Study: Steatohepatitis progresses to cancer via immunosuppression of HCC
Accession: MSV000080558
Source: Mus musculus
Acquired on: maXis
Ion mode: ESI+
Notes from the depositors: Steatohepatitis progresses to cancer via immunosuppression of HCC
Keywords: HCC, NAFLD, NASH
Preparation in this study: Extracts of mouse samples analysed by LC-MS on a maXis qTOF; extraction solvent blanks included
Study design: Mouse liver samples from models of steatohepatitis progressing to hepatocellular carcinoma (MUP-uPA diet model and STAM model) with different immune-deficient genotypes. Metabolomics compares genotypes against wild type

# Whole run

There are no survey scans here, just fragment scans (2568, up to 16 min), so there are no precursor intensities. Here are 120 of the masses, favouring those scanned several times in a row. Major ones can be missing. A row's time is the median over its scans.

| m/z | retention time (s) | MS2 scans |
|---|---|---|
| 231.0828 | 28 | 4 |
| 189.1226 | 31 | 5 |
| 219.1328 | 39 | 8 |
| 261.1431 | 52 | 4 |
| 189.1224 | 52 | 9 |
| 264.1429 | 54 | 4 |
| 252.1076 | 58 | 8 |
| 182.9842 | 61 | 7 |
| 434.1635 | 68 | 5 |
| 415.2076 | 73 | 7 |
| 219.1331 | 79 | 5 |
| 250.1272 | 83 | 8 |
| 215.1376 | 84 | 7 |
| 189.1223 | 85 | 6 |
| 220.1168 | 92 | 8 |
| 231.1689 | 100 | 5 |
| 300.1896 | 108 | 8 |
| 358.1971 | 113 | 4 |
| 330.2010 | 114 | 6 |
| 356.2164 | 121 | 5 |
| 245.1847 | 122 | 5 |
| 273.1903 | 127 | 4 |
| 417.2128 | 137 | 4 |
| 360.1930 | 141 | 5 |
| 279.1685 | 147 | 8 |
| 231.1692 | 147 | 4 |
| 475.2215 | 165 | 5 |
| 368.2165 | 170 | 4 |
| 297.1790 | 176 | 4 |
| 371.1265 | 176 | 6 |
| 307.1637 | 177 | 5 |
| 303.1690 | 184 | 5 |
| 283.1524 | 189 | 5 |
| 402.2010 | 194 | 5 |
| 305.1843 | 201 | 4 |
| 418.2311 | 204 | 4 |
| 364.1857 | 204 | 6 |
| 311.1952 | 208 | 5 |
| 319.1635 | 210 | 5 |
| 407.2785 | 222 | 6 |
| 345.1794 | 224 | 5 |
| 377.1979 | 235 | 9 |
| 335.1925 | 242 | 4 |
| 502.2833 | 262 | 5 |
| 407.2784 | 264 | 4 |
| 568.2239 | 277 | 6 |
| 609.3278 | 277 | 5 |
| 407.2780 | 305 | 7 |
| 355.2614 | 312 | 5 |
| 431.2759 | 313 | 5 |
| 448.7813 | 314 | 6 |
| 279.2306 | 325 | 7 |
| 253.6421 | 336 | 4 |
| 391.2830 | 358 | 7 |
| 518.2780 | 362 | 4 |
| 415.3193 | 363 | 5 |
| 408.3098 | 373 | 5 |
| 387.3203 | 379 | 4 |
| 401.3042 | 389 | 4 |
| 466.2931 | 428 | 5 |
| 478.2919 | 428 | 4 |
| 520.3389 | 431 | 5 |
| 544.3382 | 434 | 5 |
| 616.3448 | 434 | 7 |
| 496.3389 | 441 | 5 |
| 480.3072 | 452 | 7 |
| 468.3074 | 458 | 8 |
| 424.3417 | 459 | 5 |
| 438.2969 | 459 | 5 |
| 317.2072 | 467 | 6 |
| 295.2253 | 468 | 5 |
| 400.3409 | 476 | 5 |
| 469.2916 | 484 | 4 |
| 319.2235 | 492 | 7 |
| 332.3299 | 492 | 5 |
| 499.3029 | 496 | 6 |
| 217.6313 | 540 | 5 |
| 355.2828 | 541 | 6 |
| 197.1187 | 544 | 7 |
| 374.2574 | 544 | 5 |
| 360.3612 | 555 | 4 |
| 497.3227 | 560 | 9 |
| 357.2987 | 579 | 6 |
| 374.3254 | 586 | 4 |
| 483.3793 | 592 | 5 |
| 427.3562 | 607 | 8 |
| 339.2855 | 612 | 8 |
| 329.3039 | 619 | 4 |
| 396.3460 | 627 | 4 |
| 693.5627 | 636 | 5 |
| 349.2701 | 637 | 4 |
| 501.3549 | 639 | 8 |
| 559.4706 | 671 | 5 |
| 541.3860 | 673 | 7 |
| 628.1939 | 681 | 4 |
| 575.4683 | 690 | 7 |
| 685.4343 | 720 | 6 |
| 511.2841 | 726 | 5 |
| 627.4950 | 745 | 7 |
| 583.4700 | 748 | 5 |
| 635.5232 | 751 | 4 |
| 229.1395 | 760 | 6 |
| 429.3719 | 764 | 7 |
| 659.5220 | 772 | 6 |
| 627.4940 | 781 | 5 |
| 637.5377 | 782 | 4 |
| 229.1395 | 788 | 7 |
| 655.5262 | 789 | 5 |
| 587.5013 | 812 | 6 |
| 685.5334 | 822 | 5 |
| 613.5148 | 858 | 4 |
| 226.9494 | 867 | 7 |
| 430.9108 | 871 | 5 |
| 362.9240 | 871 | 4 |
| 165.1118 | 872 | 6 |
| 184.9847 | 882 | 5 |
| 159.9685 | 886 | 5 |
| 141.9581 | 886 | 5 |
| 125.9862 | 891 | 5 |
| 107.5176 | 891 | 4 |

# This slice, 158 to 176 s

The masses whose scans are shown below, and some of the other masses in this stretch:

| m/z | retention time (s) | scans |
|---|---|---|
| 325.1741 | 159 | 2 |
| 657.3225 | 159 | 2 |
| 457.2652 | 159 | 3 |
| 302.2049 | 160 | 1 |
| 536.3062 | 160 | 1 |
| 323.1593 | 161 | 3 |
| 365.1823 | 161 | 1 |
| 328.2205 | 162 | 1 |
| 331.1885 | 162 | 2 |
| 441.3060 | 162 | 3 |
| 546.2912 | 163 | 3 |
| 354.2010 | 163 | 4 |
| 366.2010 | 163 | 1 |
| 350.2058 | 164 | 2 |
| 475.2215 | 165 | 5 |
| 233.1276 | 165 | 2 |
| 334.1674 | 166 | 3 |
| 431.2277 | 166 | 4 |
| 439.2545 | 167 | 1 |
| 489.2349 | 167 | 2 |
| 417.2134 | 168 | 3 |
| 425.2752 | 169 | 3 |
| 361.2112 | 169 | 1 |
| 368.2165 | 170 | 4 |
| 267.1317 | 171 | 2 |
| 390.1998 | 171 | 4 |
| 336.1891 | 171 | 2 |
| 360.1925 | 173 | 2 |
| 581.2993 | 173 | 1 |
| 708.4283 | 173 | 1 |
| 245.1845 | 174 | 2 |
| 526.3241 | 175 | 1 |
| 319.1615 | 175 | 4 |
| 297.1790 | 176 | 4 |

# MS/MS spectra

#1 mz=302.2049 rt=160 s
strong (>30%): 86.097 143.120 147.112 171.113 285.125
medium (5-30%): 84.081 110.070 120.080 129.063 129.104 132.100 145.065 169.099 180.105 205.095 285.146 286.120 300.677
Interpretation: Tentative composition C14H28N3O4+. A better scan would help confirm this.

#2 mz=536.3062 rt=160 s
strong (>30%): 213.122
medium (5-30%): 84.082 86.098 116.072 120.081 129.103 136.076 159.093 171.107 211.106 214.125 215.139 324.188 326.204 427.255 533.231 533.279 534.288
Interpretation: Small ions: 129.103 C6H13N2O+, 120.081 C8H10N+. No formula scored well. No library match.

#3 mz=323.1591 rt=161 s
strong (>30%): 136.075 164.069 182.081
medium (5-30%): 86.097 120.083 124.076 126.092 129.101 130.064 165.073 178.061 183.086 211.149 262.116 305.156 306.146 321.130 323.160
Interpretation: Ion C16H23N2O5+, likely [M+H]+ of C16H22N2O5; structure open.
Assigned peaks:
  86.097 C5H12N+
  124.076 C7H10NO+
  126.092 C7H12NO+
  129.101 C6H13N2O+
  130.064 C9H8N+
  136.075 C8H10NO+
  164.069 C9H10NO2+
  178.061 C10H10O3+•
  182.081 C9H12NO3+
  323.160 C16H23N2O5+ (precursor)

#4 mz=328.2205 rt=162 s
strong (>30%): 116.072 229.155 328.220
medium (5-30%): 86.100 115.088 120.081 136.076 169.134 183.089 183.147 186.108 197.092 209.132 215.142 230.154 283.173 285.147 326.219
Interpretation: The ion is C16H30N3O4+. A better scan would help confirm this.

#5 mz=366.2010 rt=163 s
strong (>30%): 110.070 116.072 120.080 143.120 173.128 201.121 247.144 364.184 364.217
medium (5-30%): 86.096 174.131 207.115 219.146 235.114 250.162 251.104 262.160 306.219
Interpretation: Tentative composition C18H28N3O5+.

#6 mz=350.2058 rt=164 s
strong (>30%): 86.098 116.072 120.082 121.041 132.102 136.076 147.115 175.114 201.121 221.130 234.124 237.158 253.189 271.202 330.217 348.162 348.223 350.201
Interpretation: Small ions: 136.076 C8H10NO+, 132.102 C6H14NO2+. No formula scored well. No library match.

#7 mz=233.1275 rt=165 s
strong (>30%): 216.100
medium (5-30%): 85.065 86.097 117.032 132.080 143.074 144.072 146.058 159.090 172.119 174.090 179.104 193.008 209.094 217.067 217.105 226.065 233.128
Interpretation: [M+H]+ of C13H16N2O2; a weak lead is Tryptophan ethyl ester, CCOC(=O)C(N)Cc1c[nH]c2ccccc12 or something close to it.
Chance of each structure for C13H16N2O2 [M+H]+:
  Tryptophan ethyl ester, CCOC(=O)C(N)Cc1c[nH]c2ccccc12, p=0.32
  something else, p=0.68
Assigned peaks:
  85.065 C5H9O+
  86.097 C5H12N+
  117.032 C8H5O+
  132.080 C9H10N+
  143.074 C10H9N+•
  159.090 C10H11N2+ (loss of C3H6O2)
  174.090 C11H12NO+ (loss of C2H5NO)
  216.100 C13H14NO2+ (loss of NH3)
  233.128 C13H17N2O2+ (precursor)

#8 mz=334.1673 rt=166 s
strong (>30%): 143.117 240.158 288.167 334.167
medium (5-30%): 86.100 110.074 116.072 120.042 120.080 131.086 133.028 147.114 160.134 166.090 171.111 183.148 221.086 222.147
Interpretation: Tentative composition C15H28NO5S+. A better scan would help confirm this.

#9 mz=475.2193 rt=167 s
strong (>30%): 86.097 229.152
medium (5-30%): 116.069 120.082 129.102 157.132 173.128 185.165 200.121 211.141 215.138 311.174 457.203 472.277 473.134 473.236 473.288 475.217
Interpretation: Ion C20H35N4O7S+, likely [M+H]+ of C20H34N4O7S; structure open. A better scan would help confirm this.
Chance of each structure for C20H34N4O7S [M+H]+:
  CCC(C)C(NC(=O)C1CCCN1C(=O)C(CCSC)NC(=O)C(N)CC(=O)O)C(=O)O (in silico), p=0.08
  CSCCC(NC(=O)C(N)CC(=O)O)C(=O)N1CCCC1C(=O)NC(CC(C)C)C(=O)O (in silico), p=0.03
  something else, p=0.89
Assigned peaks:
  86.097 C5H12N+
  129.102 C6H13N2O+
  157.132 C8H17N2O+
  173.128 C8H17N2O2+
  185.165 C10H21N2O+
  200.121 C9H18N3S+
  215.138 C10H19N2O3+
  229.152 C11H21N2O3+
  475.217 C20H35N4O7S+ (precursor)

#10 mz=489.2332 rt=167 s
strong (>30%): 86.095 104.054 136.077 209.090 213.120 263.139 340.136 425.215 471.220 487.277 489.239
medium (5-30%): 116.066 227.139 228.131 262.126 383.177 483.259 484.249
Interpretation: Small ions: 86.095 C5H12N+. No formula scored well. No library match.

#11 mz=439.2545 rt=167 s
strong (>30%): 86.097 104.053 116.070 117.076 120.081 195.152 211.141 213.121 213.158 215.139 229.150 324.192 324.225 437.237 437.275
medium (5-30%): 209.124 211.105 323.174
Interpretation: Small ions: 120.081 C8H10N+, 116.070 C5H10NO2+, 86.097 C5H12N+. No formula scored well. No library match.

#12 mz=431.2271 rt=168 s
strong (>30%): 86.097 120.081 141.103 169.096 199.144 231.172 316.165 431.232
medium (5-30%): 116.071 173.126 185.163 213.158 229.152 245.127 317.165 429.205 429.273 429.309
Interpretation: Small ions: 141.103 C7H13N2O+, 120.081 C8H10N+, 116.071 C5H10NO2+, 86.097 C5H12N+. No formula scored well. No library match.

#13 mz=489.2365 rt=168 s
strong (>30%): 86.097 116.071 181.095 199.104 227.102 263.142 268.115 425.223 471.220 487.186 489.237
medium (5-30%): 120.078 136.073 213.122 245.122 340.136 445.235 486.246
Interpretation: Neutral losses: CH2O2 + H2O to 425.223. Small ions: 116.071 C5H10NO2+, 86.097 C5H12N+. No formula scored well. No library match.

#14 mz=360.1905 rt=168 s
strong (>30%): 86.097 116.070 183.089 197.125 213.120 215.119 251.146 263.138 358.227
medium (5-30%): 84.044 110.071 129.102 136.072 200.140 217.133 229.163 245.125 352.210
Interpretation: The ion is C19H26N3O4+. A better scan would help confirm this.

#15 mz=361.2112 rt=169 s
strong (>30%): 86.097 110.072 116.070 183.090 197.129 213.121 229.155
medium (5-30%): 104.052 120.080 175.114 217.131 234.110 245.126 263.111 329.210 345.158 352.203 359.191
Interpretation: Tentative composition C20H29N2O4+.
Assigned peaks:
  86.097 C5H12N+
  116.070 C5H10NO2+
  120.080 C8H10N+
  183.090 C12H11N2+
  197.129 C10H17N2O2+
  229.155 C11H21N2O3+
  234.110 C13H16NO3+
  245.126 C14H17N2O2+

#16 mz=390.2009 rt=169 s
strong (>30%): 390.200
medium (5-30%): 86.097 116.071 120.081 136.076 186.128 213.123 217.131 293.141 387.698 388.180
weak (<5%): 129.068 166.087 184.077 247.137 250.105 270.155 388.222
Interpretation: Tentative composition C20H28N3O5+. This spectrum alone may not be enough to confirm it.
Assigned peaks:
  86.097 C5H12N+
  116.071 C5H10NO2+
  120.081 C8H10N+
  136.076 C8H10NO+
  186.128 C13H16N+
  213.123 C10H17N2O3+
  250.105 C13H16NO4+
  270.155 C13H22N2O4+•
  293.141 C19H19NO2+•
  390.200 C20H28N3O5+ (precursor)

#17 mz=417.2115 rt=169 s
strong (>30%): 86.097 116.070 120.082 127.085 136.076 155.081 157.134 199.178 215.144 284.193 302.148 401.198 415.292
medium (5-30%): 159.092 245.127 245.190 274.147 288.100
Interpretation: Tentative composition C21H29N4O5+.
Chance of each structure for C21H28N4O5 [M+H]+:
  NC(Cc1ccccc1)C(=O)N1CCCC1C(=O)NCC(=O)N1CCCC1C(=O)O, p=0.31
  NCC(=O)N1CCCC1C(=O)NC(Cc1ccccc1)C(=O)N1CCCC1C(=O)O (in silico), p=0.03
  something else, p=0.66
Assigned peaks:
  86.097 C5H12N+
  116.070 C5H10NO2+
  120.082 C8H10N+
  136.076 C8H10NO+
  155.081 C7H11N2O2+
  157.134 C8H17N2O+
  159.092 C10H11N2+
  245.127 C14H17N2O2+
  245.190 C17H25O+
  274.147 C19H18N2+•
  288.100 C19H14NO2+
  302.148 C16H20N3O3+

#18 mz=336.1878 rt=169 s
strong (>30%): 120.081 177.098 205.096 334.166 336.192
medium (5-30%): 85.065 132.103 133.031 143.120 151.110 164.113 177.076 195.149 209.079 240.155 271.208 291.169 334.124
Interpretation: Tentative composition C17H26N3O4+. A better scan would help confirm this.

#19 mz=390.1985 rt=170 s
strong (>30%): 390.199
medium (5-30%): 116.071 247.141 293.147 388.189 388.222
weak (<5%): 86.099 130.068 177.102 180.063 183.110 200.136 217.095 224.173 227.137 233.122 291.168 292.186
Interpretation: Tentative composition C18H29N3NaO5+. This ion alone may not settle the call.
Assigned peaks:
  116.071 C5H10NO2+
  177.102 C10H13N2O+
  180.063 C7H11NNaO3+
  183.110 C7H16N2NaO2+
  200.136 C7H19N3NaO2+
  224.173 C10H23N3NaO+
  247.141 C12H20N2NaO2+
  390.199 C18H29N3NaO5+ (precursor)

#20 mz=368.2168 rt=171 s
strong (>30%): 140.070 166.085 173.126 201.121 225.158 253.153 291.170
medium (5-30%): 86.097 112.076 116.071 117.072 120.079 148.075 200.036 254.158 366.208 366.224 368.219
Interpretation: Ion C18H30N3O5+, likely [M+H]+ of C18H29N3O5; structure open. A better scan would help confirm this.
Assigned peaks:
  86.097 C5H12N+
  112.076 C6H10NO+
  116.071 C5H10NO2+
  140.070 C7H10NO2+
  148.075 C9H10NO+
  166.085 C9H12NO2+
  201.121 C9H17N2O3+
  225.158 C12H21N2O2+
  253.153 C13H21N2O3+
  291.170 C16H23N2O3+ (loss of C2H7NO2)
  368.219 C18H30N3O5+ (precursor)

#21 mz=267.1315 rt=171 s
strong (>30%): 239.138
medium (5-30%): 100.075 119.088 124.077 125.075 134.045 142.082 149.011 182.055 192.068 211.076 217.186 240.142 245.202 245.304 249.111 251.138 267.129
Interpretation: Neutral losses: CO to 239.138. No formula scored well. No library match.

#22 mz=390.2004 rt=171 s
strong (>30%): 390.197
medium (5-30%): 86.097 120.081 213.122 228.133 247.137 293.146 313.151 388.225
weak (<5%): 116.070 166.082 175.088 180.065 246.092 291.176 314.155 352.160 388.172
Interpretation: Elutes with scan 20, and the two masses fit one molecule, C18H29N3O5, as [M+H]+ there and [M+Na]+ here. That would make the ion C18H29N3NaO5+.
Assigned peaks:
  86.097 C5H12N+
  116.070 C5H10NO2+
  120.081 C8H10N+
  166.082 C4H12N3O4+
  180.065 C9H10NO3+
  228.133 C10H18N3O3+
  293.146 C13H22N2NaO4+ (loss of C5H7NO)
  313.151 C16H22N2NaO3+ (loss of C2H7NO2)
  390.197 C18H29N3NaO5+ (precursor)

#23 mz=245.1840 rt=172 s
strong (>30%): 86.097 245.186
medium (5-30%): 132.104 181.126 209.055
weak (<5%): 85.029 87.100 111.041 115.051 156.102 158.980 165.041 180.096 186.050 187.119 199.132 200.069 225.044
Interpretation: Ion C12H25N2O3+, likely [M+H]+ of C12H24N2O3; structure open.

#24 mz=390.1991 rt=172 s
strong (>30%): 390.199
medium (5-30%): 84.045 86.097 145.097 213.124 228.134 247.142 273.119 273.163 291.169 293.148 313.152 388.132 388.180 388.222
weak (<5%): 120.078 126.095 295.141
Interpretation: Comes out with scan 20, and the two masses fit one molecule, C18H29N3O5, as [M+H]+ there and [M+Na]+ here. So this ion is probably C18H29N3NaO5+.
Assigned peaks:
  84.045 C4H6NO+
  86.097 C5H12N+
  120.078 C6H11NNa+
  145.097 C6H13N2O2+
  273.119 C13H18N2NaO3+
  390.199 C18H29N3NaO5+ (precursor)

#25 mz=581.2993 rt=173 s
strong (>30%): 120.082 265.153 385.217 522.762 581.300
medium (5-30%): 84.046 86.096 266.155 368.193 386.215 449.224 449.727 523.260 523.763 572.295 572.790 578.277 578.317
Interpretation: Small ions: 86.096 C5H12N+. No formula scored well. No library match.

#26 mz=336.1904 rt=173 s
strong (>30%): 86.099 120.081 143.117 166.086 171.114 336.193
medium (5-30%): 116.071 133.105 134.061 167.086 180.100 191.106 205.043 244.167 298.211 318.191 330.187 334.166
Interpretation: Ion C17H26N3O4+, likely [M+H]+ of C17H25N3O4; structure open.
Chance of each structure for C17H25N3O4 [M+H]+:
  Gly-Leu-Phe, CC(C)CC(NC(=O)CN)C(=O)NC(Cc1ccccc1)C(=O)O, p=0.19
  Leu-Gly-Phe, CC(C)CC(N)C(=O)NCC(=O)NC(Cc1ccccc1)C(=O)O, p=0.10
  Gly-Ile-Phe, CCC(C)C(NC(=O)CN)C(=O)NC(Cc1ccccc1)C(=O)O, p=0.06
  Ile-Gly-Phe, CCC(C)C(N)C(=O)NCC(=O)NC(Cc1ccccc1)C(=O)O, p=0.04
  something else, p=0.61
Assigned peaks:
  116.071 C5H10NO2+
  120.081 C8H10N+
  143.117 C7H15N2O+
  166.086 C9H12NO2+
  171.114 C8H15N2O2+
  180.100 C10H14NO2+
  191.106 C12H15O2+
  336.193 C17H26N3O4+ (precursor)

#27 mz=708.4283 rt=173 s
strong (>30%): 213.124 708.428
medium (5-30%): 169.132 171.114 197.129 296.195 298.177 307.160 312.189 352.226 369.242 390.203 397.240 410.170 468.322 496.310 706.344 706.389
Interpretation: Tentative composition C34H58N7O9+.
Chance of each structure for C34H57N7O9 [M+H]+:
  CC(C)C(NC(=O)C(NC(=O)C1CCCN1C(=O)C(N)C(C)O)C(C)C)C(=O)NC(C(=O)N1CCCC1C(=O)N1CCCC1C(=O)O)C(C)C, p=0.38
  something else, p=0.62
Assigned peaks:
  169.132 C9H17N2O+
  197.129 C10H17N2O2+
  213.124 C10H17N2O3+
  296.195 C15H26N3O3+
  307.160 C11H23N4O6+
  390.203 C20H28N3O5+
  410.170 C19H26N2O8+•
  708.428 C34H58N7O9+ (precursor)

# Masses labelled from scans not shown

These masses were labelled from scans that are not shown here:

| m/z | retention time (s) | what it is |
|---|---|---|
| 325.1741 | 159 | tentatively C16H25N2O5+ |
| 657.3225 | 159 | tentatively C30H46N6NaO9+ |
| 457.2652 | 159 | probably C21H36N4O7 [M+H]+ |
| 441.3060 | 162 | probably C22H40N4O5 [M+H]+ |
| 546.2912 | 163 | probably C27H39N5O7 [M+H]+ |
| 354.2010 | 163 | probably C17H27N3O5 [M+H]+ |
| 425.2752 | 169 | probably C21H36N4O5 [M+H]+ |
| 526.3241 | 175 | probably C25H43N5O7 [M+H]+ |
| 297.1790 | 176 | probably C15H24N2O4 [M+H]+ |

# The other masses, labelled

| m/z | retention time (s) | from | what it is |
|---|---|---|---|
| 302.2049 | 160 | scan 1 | tentatively C14H28N3O4+ |
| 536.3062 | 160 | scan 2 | no label |
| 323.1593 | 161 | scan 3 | probably C16H22N2O5 [M+H]+ |
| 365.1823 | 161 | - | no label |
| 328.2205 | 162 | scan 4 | probably C16H30N3O4+ |
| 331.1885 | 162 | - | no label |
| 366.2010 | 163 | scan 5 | tentatively C18H28N3O5+ |
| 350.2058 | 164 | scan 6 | no label |
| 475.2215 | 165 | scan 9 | probably C20H34N4O7S [M+H]+ |
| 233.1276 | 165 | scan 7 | tentatively Tryptophan ethyl ester or an isomer, C13H16N2O2 [M+H]+ |
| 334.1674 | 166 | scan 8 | tentatively C15H28NO5S+ |
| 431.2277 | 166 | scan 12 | no label |
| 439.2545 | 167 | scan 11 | no label |
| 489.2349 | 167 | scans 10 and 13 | no label |
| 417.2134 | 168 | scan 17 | tentatively C21H29N4O5+ |
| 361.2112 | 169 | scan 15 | tentatively C20H29N2O4+ |
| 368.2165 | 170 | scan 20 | probably C18H29N3O5 [M+H]+ |
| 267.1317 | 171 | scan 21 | no label |
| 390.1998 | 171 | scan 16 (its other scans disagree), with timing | tentatively C20H28N3O5+, though it may just be [M+Na]+ of the molecule that gives 368.2165 (C18H29N3O5) |
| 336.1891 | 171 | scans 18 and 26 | probably C17H25N3O4 [M+H]+ |
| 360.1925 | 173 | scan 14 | probably C19H26N3O4+ |
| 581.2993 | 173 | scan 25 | no label |
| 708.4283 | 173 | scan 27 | tentatively C34H58N7O9+ |
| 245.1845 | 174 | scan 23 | probably C12H24N2O3 [M+H]+ |
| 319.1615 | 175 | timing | probably [M+Na]+ of the molecule that gives 297.1790 (C15H24N2O4) |

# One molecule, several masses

- At 176 s, 2 masses probably come from one molecule, C15H24N2O4: 297.1790 [M+H]+ and 319.1615 [M+Na]+.